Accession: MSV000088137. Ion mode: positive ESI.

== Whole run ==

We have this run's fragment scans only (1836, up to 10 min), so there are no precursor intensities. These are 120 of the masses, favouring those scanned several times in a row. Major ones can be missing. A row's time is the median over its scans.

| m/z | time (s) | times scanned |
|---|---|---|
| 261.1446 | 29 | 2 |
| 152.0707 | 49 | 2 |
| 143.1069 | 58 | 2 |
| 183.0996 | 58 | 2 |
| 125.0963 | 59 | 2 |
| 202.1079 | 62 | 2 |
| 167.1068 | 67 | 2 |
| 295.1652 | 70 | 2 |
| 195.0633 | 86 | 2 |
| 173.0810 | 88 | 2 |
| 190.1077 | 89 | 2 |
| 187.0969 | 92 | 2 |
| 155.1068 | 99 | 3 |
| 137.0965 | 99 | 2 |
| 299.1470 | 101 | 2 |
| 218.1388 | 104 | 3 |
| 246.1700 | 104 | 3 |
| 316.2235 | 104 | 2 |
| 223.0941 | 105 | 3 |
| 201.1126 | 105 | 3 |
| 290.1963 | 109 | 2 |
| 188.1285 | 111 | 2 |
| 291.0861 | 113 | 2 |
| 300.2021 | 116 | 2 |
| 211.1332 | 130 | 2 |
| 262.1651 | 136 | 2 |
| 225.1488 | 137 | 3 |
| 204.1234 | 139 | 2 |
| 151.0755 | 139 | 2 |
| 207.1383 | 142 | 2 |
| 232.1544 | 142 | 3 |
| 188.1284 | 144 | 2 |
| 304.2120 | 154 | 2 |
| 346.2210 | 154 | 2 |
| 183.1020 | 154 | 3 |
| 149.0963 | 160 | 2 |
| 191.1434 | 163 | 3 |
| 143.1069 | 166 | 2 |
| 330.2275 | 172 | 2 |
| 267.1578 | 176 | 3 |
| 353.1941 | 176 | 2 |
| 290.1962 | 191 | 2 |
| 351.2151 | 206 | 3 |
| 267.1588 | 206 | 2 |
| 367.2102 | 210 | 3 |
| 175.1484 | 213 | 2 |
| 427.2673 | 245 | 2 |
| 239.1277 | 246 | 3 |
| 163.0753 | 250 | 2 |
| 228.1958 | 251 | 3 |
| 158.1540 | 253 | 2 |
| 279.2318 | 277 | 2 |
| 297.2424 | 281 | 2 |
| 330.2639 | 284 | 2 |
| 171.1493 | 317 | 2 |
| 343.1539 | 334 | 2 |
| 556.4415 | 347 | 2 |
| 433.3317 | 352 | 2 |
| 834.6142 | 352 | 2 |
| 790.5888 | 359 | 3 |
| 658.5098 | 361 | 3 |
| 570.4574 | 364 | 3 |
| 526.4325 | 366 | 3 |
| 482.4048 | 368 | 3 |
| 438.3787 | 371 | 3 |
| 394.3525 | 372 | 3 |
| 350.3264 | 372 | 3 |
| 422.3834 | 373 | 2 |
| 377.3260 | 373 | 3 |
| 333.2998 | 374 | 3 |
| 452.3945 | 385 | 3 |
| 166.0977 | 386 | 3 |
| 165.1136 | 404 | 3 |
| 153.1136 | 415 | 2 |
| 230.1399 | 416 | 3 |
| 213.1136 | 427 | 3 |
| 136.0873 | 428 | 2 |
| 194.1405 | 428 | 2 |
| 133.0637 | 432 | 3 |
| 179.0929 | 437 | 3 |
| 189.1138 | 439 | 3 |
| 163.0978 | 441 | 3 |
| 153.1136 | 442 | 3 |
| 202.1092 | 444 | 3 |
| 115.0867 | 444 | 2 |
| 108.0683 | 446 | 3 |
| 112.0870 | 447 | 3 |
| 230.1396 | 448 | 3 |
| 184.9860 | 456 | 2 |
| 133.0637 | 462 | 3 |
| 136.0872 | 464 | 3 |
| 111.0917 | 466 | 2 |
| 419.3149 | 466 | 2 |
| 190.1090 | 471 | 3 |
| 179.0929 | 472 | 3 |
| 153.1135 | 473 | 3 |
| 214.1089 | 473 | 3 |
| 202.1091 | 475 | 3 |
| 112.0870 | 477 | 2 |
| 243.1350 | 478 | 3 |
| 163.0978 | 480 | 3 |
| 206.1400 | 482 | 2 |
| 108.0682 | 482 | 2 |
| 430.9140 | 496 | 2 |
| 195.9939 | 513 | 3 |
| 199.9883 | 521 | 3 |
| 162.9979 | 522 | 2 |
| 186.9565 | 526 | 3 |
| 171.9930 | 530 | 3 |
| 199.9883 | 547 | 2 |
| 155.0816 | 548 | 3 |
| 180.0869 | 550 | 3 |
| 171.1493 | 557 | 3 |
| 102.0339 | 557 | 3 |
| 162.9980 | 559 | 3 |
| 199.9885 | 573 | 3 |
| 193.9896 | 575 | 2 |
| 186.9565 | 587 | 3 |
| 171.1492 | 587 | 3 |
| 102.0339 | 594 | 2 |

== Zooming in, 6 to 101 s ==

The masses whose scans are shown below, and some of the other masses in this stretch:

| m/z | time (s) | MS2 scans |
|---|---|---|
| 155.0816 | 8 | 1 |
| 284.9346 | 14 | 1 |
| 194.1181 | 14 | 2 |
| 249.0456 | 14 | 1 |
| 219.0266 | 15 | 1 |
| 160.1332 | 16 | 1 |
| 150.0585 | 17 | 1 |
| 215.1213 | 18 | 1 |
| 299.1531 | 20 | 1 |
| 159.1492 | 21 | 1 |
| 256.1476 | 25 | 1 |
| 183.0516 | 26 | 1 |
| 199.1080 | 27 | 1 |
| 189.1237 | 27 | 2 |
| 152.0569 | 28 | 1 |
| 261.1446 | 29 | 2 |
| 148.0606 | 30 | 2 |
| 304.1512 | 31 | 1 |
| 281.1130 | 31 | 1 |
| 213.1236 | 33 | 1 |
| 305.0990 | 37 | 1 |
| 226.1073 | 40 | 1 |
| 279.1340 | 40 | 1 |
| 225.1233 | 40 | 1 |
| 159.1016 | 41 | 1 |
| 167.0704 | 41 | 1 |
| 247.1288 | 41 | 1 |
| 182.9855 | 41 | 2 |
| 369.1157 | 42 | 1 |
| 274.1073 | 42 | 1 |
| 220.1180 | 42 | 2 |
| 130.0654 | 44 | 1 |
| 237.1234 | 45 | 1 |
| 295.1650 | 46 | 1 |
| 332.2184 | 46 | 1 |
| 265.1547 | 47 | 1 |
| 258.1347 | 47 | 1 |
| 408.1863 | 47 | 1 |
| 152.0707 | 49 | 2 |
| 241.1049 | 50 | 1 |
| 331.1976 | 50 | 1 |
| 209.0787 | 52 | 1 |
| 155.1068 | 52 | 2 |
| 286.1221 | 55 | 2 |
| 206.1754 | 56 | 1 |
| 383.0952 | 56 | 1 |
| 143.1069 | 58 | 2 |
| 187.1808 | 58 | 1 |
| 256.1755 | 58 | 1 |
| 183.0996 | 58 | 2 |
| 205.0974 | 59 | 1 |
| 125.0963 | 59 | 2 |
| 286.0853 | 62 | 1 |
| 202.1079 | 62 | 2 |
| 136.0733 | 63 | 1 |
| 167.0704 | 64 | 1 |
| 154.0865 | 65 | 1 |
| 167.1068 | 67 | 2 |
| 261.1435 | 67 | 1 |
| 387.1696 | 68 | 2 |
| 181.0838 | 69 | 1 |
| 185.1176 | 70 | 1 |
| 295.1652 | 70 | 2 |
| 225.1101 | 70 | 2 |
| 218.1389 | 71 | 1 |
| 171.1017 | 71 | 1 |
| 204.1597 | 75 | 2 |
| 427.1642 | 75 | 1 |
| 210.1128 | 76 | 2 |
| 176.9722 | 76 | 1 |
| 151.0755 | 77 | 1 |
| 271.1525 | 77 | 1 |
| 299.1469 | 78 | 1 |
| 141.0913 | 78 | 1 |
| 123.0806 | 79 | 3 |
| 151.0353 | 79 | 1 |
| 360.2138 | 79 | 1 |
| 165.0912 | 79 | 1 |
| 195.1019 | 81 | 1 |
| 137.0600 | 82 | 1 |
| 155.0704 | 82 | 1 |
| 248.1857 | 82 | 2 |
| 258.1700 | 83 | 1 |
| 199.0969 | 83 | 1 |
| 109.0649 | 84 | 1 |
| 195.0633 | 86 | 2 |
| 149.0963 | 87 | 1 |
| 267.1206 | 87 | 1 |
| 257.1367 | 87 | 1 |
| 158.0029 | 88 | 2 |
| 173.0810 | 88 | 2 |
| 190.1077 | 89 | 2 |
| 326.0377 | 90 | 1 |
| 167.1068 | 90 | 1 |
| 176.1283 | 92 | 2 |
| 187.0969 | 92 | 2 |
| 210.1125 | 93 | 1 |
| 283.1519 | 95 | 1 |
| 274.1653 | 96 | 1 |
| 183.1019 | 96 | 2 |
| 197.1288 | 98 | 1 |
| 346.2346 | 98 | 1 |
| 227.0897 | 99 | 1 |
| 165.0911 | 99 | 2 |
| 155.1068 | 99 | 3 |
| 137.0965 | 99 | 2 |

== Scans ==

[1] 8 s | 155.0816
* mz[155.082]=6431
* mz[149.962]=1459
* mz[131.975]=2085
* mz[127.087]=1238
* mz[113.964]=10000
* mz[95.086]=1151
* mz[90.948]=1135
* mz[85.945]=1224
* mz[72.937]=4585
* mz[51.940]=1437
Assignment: Likely formula C7H10N2O2 ([M+H]+, ion C7H11N2O2+). Much of the strong signal is not assigned to this ion.

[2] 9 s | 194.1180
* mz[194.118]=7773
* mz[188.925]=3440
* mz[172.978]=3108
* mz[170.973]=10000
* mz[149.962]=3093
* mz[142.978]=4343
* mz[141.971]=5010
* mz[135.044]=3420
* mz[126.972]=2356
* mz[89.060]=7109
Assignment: Tentative composition C11H16NO2+. A better scan would help confirm this. Much of the strong signal is not assigned to this ion.

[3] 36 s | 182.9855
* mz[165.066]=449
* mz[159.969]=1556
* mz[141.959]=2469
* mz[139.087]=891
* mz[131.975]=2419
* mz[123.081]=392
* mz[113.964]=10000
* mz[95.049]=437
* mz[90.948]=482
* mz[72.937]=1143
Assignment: Likely inorganic or metal-containing ion.

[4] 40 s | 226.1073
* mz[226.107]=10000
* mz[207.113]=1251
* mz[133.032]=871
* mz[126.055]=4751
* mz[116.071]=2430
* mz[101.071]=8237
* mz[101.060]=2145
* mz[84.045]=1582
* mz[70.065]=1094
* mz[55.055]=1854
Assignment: Tentative composition C11H16NO4+.
Peaks:
  55.055 C4H7+
  70.065 C4H8N+
  84.045 C4H6NO+
  101.060 C5H9O2+
  116.071 C5H10NO2+
  126.055 C6H8NO2+
  226.107 precursor

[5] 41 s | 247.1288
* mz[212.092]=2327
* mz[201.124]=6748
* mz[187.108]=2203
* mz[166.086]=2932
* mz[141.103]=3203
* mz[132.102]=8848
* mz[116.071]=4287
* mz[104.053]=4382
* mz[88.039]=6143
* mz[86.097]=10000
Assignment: Likely formula C10H18N2O5 ([M+H]+, ion C10H19N2O5+). Likely class: Carboxylic acids and derivatives.
Peaks:
  86.097 C5H12N+
  88.039 C3H6NO2+
  116.071 C5H10NO2+
  132.102 C6H14NO2+
  141.103 C7H13N2O+
  166.086 C9H12NO2+
  187.108 C8H15N2O3+
  201.124 C9H17N2O3+
  212.092 C10H14NO4+

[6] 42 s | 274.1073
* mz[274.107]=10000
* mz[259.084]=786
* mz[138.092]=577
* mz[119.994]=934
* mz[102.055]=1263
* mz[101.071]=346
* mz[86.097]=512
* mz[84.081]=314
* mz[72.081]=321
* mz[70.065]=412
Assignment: Tentative composition C15H16NO4+. A better scan would help confirm this.
Peaks:
  70.065 C4H8N+
  72.081 C4H10N+
  84.081 C5H10N+
  102.055 C4H8NO2+
  138.092 C8H12NO+
  259.084 C14H13NO4+•
  274.107 precursor

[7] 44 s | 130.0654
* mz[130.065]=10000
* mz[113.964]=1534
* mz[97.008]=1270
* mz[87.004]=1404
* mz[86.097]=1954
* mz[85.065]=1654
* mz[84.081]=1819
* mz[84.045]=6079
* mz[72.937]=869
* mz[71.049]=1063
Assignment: Tentative composition C9H8N+. May be an in-source fragment. Much of the strong signal is not assigned to this ion.

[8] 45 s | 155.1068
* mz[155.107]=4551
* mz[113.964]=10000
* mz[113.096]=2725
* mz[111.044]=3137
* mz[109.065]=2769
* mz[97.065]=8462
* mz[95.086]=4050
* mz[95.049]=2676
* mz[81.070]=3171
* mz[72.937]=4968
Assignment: Mass differences fit C2H2O to 113.096, C2H6O to 109.065, C2H4O2 to 95.086. Small ions: 113.096 C7H13O+, 111.044 C6H7O2+, 109.065 C7H9O+, 97.065 C6H9O+, 95.086 C7H11+, 95.049 C6H7O+, 81.070 C6H9+.

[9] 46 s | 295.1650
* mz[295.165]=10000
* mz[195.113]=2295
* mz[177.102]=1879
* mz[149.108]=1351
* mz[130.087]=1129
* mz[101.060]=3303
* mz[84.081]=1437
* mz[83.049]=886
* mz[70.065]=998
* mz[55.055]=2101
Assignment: Tentative composition C15H23N2O4+.
Peaks:
  55.055 C4H7+
  70.065 C4H8N+
  83.049 C5H7O+
  84.081 C5H10N+
  101.060 C5H9O2+
  130.087 C6H12NO2+
  149.108 C9H13N2+
  177.102 C10H13N2O+
  195.113 C10H15N2O2+
  295.165 precursor

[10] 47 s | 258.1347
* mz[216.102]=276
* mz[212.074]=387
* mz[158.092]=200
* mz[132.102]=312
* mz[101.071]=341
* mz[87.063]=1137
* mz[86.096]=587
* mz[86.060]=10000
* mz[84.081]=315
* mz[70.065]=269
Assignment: Small ions: 86.096 C5H12N+, 86.060 C4H8NO+.

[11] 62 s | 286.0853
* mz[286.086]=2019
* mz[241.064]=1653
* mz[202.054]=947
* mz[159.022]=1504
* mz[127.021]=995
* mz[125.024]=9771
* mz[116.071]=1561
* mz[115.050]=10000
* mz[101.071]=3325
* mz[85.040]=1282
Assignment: Tentative composition C11H16N3O4S+.
Peaks:
  85.040 C3H5N2O+
  101.071 C4H9N2O+
  115.050 C4H7N2O2+
  116.071 C5H10NO2+
  125.024 C6H5O3+
  127.021 C6H7OS+
  159.022 C5H7N2O2S+
  202.054 C8H12NO3S+
  241.064 C10H13N2O3S+
  286.086 precursor

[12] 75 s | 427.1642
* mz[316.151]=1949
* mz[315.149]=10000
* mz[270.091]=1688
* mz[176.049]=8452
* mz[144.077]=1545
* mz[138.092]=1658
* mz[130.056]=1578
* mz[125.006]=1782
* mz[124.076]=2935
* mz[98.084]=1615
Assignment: Small ions: 144.077 C5H10N3O2+, 138.092 C8H12NO+, 124.076 C7H10NO+. Tentative formulas, best first: C18H27N4O6S+, score 0.13.

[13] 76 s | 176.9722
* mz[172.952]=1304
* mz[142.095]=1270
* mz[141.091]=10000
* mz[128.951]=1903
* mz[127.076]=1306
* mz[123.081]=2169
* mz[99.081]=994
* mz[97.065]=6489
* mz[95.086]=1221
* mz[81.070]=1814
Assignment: Likely inorganic or metal-containing ion.

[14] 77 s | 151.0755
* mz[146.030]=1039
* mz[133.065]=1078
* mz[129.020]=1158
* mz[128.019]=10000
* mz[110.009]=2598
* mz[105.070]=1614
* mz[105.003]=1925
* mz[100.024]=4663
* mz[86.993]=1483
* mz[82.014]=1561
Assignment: The ion is C9H11O2+. Much of the strong signal is not assigned to this ion.

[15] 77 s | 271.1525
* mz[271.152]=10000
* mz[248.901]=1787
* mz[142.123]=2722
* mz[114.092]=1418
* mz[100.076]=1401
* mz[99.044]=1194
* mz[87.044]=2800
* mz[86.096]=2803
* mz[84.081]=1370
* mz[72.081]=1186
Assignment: Small ions: 142.123 C8H16NO+, 114.092 C6H12NO+, 100.076 C5H10NO+, 99.044 C5H7O2+, 87.044 C4H7O2+, 86.096 C5H12N+, 84.081 C5H10N+, 72.081 C4H10N+. Possible markers: 86.096 (leucine or isoleucine immonium), 84.081 (lysine or pipecolate immonium).

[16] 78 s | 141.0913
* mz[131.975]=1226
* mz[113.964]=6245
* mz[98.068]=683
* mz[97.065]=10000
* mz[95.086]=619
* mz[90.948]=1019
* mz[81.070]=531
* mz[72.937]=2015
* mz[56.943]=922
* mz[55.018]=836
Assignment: The ion is C8H13O2+. Much of the strong signal is not assigned to this ion.

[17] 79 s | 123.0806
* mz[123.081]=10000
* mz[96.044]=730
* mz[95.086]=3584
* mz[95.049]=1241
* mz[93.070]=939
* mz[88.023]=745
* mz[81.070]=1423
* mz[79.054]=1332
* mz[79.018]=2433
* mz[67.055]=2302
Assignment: Likely formula C8H10O ([M+H]+, ion C8H11O+).
Peaks:
  67.055 C5H7+
  79.018 C5H3O+
  79.054 C6H7+
  81.070 C6H9+
  93.070 C7H9+
  95.049 C6H7O+
  95.086 C7H11+
  123.081 precursor

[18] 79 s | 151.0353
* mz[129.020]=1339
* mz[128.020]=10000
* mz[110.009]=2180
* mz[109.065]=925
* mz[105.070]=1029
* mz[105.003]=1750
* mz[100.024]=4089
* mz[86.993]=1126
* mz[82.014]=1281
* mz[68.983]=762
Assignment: Likely magnesium adduct ion: MgC5H7N2O2+.

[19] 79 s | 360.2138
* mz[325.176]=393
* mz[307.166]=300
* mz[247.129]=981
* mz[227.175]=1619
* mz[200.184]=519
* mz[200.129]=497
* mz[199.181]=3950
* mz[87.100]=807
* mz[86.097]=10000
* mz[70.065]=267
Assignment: Likely formula C16H29N3O6 ([M+H]+, ion C16H30N3O6+).
Peaks:
  86.097 C5H12N+
  199.181 C11H23N2O+
  200.129 C10H18NO3+
  227.175 C12H23N2O2+
  247.129 C10H19N2O5+
Chance of each structure for C16H29N3O6 [M+H]+:
  Ile-Ile-Asp, CCC(C)C(N)C(=O)NC(C(=O)NC(CC(=O)O)C(=O)O)C(C)CC, p=0.11
  Ile-Leu-Asp, CCC(C)C(N)C(=O)NC(CC(C)C)C(=O)NC(CC(=O)O)C(=O)O, p=0.09
  Leu-Ile-Asp, CCC(C)C(NC(=O)C(N)CC(C)C)C(=O)NC(CC(=O)O)C(=O)O, p=0.08
  Leu-Leu-Asp, CC(C)CC(N)C(=O)NC(CC(C)C)C(=O)NC(CC(=O)O)C(=O)O, p=0.06
  other, p=0.66

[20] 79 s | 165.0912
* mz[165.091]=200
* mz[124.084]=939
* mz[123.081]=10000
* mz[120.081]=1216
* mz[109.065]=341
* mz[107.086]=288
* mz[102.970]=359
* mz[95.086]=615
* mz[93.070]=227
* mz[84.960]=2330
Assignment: Mass differences fit C2H2O to 123.081. Tentative formulas, best first: C10H13O2+, score 0.77. If C10H13O2+: assigned product ions: 123.081 C8H11O+, 95.086 C7H11+.

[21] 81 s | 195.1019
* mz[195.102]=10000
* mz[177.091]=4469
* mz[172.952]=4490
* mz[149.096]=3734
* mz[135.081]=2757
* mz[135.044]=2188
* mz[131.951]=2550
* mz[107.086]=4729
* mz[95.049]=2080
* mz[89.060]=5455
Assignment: Mass differences fit H2O to 177.091, CH2O2 to 149.096, C2H4O2 to 135.081. Small ions: 149.096 C10H13O+, 135.081 C9H11O+, 107.086 C8H11+, 95.049 C6H7O+, 89.060 C4H9O2+. Possible markers: 89.060 (polyethylene glycol unit).

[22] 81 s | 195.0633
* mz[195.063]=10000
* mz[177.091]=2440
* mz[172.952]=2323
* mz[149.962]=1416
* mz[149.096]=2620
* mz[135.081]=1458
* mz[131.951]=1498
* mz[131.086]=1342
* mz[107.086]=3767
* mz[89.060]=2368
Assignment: Small ions: 107.086 C8H11+, 89.060 C4H9O2+. Possible markers: 89.060 (polyethylene glycol unit).

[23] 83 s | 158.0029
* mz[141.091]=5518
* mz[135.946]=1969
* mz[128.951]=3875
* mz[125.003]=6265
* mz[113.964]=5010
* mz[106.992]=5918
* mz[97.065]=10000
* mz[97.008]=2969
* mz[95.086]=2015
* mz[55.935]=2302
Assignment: Likely iron adduct ion: FeC5H10O2+.

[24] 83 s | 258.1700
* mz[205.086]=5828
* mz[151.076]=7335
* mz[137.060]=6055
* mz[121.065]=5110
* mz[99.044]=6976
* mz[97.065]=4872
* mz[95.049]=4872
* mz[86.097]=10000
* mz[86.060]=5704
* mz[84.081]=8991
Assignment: Tentative composition C13H24NO4+.
Peaks:
  84.081 C5H10N+
  86.060 C4H8NO+
  86.097 C5H12N+
  95.049 C6H7O+
  97.065 C6H9O+
  99.044 C5H7O2+
  121.065 C8H9O+
  137.060 C8H9O2+

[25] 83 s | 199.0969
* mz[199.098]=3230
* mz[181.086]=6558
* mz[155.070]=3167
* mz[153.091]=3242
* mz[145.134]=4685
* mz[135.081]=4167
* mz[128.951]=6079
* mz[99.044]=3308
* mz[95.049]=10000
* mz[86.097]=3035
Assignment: Mass differences fit H2O to 181.086, CH2O2 to 153.091, CH2O2 + H2O to 135.081. Small ions: 155.070 C8H11O3+, 135.081 C9H11O+, 99.044 C5H7O2+, 95.049 C6H7O+.

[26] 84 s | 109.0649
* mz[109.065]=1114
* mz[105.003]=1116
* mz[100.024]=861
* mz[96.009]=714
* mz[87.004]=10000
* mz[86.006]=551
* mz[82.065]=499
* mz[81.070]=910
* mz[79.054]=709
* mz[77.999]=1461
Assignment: The ion is C7H9O+. May be an in-source fragment. Much of the strong signal is not assigned to this ion.

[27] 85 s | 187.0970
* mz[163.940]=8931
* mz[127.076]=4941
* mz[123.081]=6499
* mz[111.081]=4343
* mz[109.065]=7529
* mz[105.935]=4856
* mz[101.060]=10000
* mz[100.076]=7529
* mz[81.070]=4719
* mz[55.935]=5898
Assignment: Tentative composition C9H15O4+.
Peaks:
  81.070 C6H9+
  101.060 C5H9O2+
  109.065 C7H9O+
  111.081 C7H11O+
  123.081 C8H11O+
  127.076 C7H11O2+

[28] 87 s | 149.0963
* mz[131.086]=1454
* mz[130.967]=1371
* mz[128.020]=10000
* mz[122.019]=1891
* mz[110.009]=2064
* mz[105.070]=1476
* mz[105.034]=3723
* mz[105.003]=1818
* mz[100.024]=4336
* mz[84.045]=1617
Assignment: Tentative composition C10H13O+. May be an in-source fragment. Much of the strong signal is not assigned to this ion.

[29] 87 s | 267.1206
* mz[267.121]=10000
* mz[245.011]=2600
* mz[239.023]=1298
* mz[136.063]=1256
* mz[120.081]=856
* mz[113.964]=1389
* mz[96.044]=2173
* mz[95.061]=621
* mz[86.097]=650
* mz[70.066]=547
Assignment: Small ions: 120.081 C8H10N+, 96.044 C5H6NO+, 95.061 C5H7N2+, 86.097 C5H12N+, 70.066 C4H8N+. Possible markers: 120.081 (phenylalanine immonium), 86.097 (leucine or isoleucine immonium), 70.066 (proline immonium).

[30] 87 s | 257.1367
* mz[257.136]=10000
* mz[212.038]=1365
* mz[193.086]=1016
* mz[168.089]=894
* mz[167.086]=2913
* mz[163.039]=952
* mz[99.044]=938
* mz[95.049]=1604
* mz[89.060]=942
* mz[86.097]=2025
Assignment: Small ions: 99.044 C5H7O2+, 95.049 C6H7O+, 89.060 C4H9O2+, 86.097 C5H12N+. Possible markers: 89.060 (polyethylene glycol unit), 86.097 (leucine or isoleucine immonium).

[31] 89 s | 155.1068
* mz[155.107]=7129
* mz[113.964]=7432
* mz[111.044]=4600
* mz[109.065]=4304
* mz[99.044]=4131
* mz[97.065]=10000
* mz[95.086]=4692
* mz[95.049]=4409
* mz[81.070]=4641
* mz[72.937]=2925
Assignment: Likely formula C9H14O2 ([M+H]+, ion C9H15O2+).
Peaks:
  81.070 C6H9+
  95.049 C6H7O+
  95.086 C7H11+
  97.065 C6H9O+
  99.044 C5H7O2+
  109.065 C7H9O+
  111.044 C6H7O2+
  155.107 precursor

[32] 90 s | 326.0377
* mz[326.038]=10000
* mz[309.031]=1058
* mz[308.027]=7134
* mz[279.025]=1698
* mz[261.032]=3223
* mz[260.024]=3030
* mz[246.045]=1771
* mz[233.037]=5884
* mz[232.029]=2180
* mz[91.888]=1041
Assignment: [M+H]+ of C11H11N5O3S2, probably Urothion, CSc1c(C(O)CO)sc2nc3nc(N)[nH]c(=O)c3nc12. Likely class: Pteridines and derivatives.
Peaks:
  232.029 C9H6N5OS+
  233.037 C9H7N5OS+•
  246.045 C10H8N5OS+
  260.024 C10H6N5O2S+
  261.032 C10H7N5O2S+•
  279.025 C10H9N5OS2+•
  308.027 C11H10N5O2S2+
  326.038 precursor
Chance of each structure for C11H11N5O3S2 [M+H]+:
  Urothion, CSc1c(C(O)CO)sc2nc3nc(N)[nH]c(=O)c3nc12, p=0.74
  other, p=0.26

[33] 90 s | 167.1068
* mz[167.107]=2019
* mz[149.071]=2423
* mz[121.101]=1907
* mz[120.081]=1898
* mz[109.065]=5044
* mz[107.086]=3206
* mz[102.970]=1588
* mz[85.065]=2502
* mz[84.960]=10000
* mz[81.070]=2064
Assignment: Mass differences fit CH2O2 to 121.101, C2H4O2 to 107.086. Small ions: 121.101 C9H13+, 120.081 C8H10N+, 109.065 C7H9O+, 107.086 C8H11+, 85.065 C5H9O+, 81.070 C6H9+. Possible markers: 120.081 (phenylalanine immonium).

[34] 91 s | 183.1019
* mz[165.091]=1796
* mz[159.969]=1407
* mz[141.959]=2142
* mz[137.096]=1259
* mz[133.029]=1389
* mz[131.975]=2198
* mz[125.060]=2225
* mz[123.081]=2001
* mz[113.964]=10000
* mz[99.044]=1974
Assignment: Likely formula C10H14O3 ([M+H]+, ion C10H15O3+). Much of the strong signal is not assigned to this ion.

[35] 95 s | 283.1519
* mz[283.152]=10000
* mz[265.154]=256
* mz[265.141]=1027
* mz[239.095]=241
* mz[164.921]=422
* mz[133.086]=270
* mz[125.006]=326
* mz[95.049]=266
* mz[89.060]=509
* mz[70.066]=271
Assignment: Mass differences fit H2O to 265.141. Small ions: 133.086 C6H13O3+, 89.060 C4H9O2+, 70.066 C4H8N+. Possible markers: 133.086 (polyethylene glycol unit), 89.060 (polyethylene glycol unit), 70.066 (proline immonium).

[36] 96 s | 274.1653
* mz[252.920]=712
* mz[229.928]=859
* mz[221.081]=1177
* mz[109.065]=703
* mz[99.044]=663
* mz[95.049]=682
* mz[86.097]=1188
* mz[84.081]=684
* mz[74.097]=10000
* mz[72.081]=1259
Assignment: Tentative composition C13H24NO5+.
Peaks:
  72.081 C4H10N+
  74.097 C4H12N+
  84.081 C5H10N+
  86.097 C5H12N+
  95.049 C6H7O+
  99.044 C5H7O2+
  109.065 C7H9O+
Chance of each structure:
  CCCCNC(=O)CCC1(CCC(=O)O)OCCO1 as [M+H]+, p=0.10
  Dendrodolide B, COC1CC(=O)CC=CC(O)CC(=O)OC(C)C1 as [M+NH4]+, p=0.07
  other, p=0.83

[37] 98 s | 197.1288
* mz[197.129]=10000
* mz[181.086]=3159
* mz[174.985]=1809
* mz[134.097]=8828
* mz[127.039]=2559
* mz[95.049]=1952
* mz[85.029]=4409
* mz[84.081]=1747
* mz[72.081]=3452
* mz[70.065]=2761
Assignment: Small ions: 134.097 C9H12N+, 95.049 C6H7O+, 85.029 C4H5O2+, 84.081 C5H10N+, 72.081 C4H10N+, 70.065 C4H8N+. Possible markers: 84.081 (lysine or pipecolate immonium), 70.065 (proline immonium). Tentative formulas, best first: C10H17N2O2+, score 0.26.

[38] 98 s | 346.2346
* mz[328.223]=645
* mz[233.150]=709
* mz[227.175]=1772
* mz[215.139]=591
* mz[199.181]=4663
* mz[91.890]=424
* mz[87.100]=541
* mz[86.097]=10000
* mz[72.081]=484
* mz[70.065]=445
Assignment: [M+H]+ of C16H31N3O5; a weak lead is Leu-Leu-Thr, CC(C)CC(N)C(=O)NC(CC(C)C)C(=O)NC(C(=O)O)C(C)O or something close to it. Likely class: Polypeptides.
Peaks:
  70.065 C4H8N+
  72.081 C4H10N+
  86.097 C5H12N+
  199.181 C11H23N2O+
  215.139 C10H19N2O3+
  227.175 C12H23N2O2+
  233.150 C10H21N2O4+
  328.223 C16H30N3O4+

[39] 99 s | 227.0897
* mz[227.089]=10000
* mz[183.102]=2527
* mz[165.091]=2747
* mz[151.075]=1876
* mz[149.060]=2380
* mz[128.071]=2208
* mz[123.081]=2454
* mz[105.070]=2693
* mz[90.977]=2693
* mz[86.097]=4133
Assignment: Small ions: 123.081 C8H11O+, 105.070 C8H9+.

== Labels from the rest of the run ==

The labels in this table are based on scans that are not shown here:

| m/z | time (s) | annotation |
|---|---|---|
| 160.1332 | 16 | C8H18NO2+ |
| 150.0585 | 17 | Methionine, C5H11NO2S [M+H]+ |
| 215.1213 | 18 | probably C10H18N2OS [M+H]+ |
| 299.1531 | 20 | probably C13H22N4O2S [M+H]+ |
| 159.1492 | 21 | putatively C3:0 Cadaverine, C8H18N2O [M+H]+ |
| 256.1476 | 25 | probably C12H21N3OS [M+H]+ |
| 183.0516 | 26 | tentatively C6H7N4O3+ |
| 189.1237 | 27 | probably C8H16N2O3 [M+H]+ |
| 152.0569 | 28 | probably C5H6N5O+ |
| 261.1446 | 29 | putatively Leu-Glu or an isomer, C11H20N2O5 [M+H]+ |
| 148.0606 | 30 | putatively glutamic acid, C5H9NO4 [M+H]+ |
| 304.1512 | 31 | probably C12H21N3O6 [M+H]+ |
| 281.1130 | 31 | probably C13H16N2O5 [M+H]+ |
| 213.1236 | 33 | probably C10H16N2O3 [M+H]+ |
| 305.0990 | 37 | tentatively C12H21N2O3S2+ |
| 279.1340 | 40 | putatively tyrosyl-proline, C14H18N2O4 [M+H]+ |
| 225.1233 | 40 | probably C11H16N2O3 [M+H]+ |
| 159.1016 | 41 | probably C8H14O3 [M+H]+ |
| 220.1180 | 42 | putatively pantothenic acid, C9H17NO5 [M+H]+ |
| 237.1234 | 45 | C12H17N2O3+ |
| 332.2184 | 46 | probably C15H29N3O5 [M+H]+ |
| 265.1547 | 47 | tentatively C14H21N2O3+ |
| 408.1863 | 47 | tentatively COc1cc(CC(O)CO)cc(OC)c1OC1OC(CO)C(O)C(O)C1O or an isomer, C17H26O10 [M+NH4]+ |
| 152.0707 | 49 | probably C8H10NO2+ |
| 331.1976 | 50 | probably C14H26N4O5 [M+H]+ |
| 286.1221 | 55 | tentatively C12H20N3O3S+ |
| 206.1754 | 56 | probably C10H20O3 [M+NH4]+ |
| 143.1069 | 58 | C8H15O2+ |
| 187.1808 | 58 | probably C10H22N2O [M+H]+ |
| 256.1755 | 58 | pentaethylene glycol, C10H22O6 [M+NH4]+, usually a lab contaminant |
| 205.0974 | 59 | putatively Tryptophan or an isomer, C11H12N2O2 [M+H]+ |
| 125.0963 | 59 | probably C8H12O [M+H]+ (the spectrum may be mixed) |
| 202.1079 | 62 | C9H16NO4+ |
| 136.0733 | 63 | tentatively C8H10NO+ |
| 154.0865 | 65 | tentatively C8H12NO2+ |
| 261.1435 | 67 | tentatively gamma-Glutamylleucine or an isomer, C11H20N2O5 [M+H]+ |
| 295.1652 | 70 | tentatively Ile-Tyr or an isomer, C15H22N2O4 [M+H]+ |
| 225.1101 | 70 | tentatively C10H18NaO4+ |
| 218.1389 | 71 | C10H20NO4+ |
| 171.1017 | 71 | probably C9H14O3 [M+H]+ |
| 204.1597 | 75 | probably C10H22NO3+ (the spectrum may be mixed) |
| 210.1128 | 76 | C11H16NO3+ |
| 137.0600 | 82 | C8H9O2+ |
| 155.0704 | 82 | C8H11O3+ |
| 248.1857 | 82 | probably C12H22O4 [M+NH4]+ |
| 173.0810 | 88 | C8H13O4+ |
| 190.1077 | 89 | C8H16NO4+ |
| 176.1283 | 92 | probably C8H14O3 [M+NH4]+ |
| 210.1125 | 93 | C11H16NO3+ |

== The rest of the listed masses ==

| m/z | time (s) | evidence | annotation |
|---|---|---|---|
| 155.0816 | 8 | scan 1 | probably C7H10N2O2 [M+H]+ (the spectrum may be mixed) |
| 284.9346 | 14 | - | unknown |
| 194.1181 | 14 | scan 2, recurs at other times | tentatively C11H16NO2+ (the spectrum may be mixed) (perhaps background, or a peak's tail) |
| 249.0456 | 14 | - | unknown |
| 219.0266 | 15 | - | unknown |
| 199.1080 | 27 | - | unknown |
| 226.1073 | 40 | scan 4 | tentatively C11H16NO4+ |
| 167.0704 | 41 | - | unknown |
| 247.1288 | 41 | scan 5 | probably C10H18N2O5 [M+H]+ |
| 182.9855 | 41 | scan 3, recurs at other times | probably an inorganic or metal-containing ion (perhaps background, or a peak's tail) |
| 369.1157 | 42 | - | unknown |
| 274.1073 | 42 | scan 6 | tentatively C15H16NO4+ |
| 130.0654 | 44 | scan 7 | tentatively C9H8N+ (the spectrum may be mixed) |
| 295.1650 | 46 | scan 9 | tentatively C15H23N2O4+ |
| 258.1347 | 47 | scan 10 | unknown |
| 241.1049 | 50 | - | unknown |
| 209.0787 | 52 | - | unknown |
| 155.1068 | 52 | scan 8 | unknown |
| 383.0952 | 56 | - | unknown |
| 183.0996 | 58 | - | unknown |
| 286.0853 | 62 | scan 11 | tentatively C11H16N3O4S+ |
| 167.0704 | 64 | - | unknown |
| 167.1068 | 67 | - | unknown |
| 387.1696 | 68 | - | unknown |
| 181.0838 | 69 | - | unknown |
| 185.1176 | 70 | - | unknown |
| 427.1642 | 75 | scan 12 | unknown |
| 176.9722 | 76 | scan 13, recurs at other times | probably an inorganic or metal-containing ion (perhaps background, or a peak's tail) |
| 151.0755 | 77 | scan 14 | probably C9H11O2+ (the spectrum may be mixed) |
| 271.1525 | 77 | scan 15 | unknown |
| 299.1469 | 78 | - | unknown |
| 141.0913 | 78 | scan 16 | probably C8H13O2+ (the spectrum may be mixed) |
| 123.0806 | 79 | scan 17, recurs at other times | probably C8H10O [M+H]+ (perhaps background, or a peak's tail) |
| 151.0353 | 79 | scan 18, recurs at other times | probably a magnesium adduct ion (perhaps background, or a peak's tail) |
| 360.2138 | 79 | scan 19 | probably C16H29N3O6 [M+H]+ |
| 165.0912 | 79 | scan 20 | unknown |
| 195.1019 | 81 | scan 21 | unknown |
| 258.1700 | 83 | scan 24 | tentatively C13H24NO4+ |
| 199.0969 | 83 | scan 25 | unknown |
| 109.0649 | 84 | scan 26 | probably C7H9O+ (the spectrum may be mixed) |
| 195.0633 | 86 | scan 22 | unknown |
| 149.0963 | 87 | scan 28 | tentatively C10H13O+ (the spectrum may be mixed) |
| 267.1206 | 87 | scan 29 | unknown |
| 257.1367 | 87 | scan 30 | unknown |
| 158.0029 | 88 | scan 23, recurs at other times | probably an iron adduct ion (perhaps background, or a peak's tail) |
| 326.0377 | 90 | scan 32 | likely Urothion, C11H11N5O3S2 [M+H]+ |
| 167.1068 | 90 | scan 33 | unknown |
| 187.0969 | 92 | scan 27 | tentatively C9H15O4+ |
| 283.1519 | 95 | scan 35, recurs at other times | unknown (perhaps background, or a peak's tail) |
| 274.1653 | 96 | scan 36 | tentatively C13H24NO5+ |
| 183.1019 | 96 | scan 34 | probably C10H14O3 [M+H]+ (the spectrum may be mixed) |
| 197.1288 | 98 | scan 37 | unknown |
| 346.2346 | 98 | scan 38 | tentatively Leu-Leu-Thr or an isomer, C16H31N3O5 [M+H]+ |
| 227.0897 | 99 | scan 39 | unknown |
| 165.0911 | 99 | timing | probably [M+H-H2O]+ of the molecule that gives 183.1019 (C10H14O3) |
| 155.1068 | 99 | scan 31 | probably C9H14O2 [M+H]+ |
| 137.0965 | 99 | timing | probably [M+H-H2O]+ of the molecule that gives 155.1068 (C9H14O2) |

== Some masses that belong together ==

- At 96 s, 2 masses probably come from one molecule, C10H14O3: 183.1019 [M+H]+ and 165.0911 [M+H-H2O]+.
- At 99 s, 2 masses probably come from one molecule, C9H14O2: 155.1068 [M+H]+ and 137.0965 [M+H-H2O]+.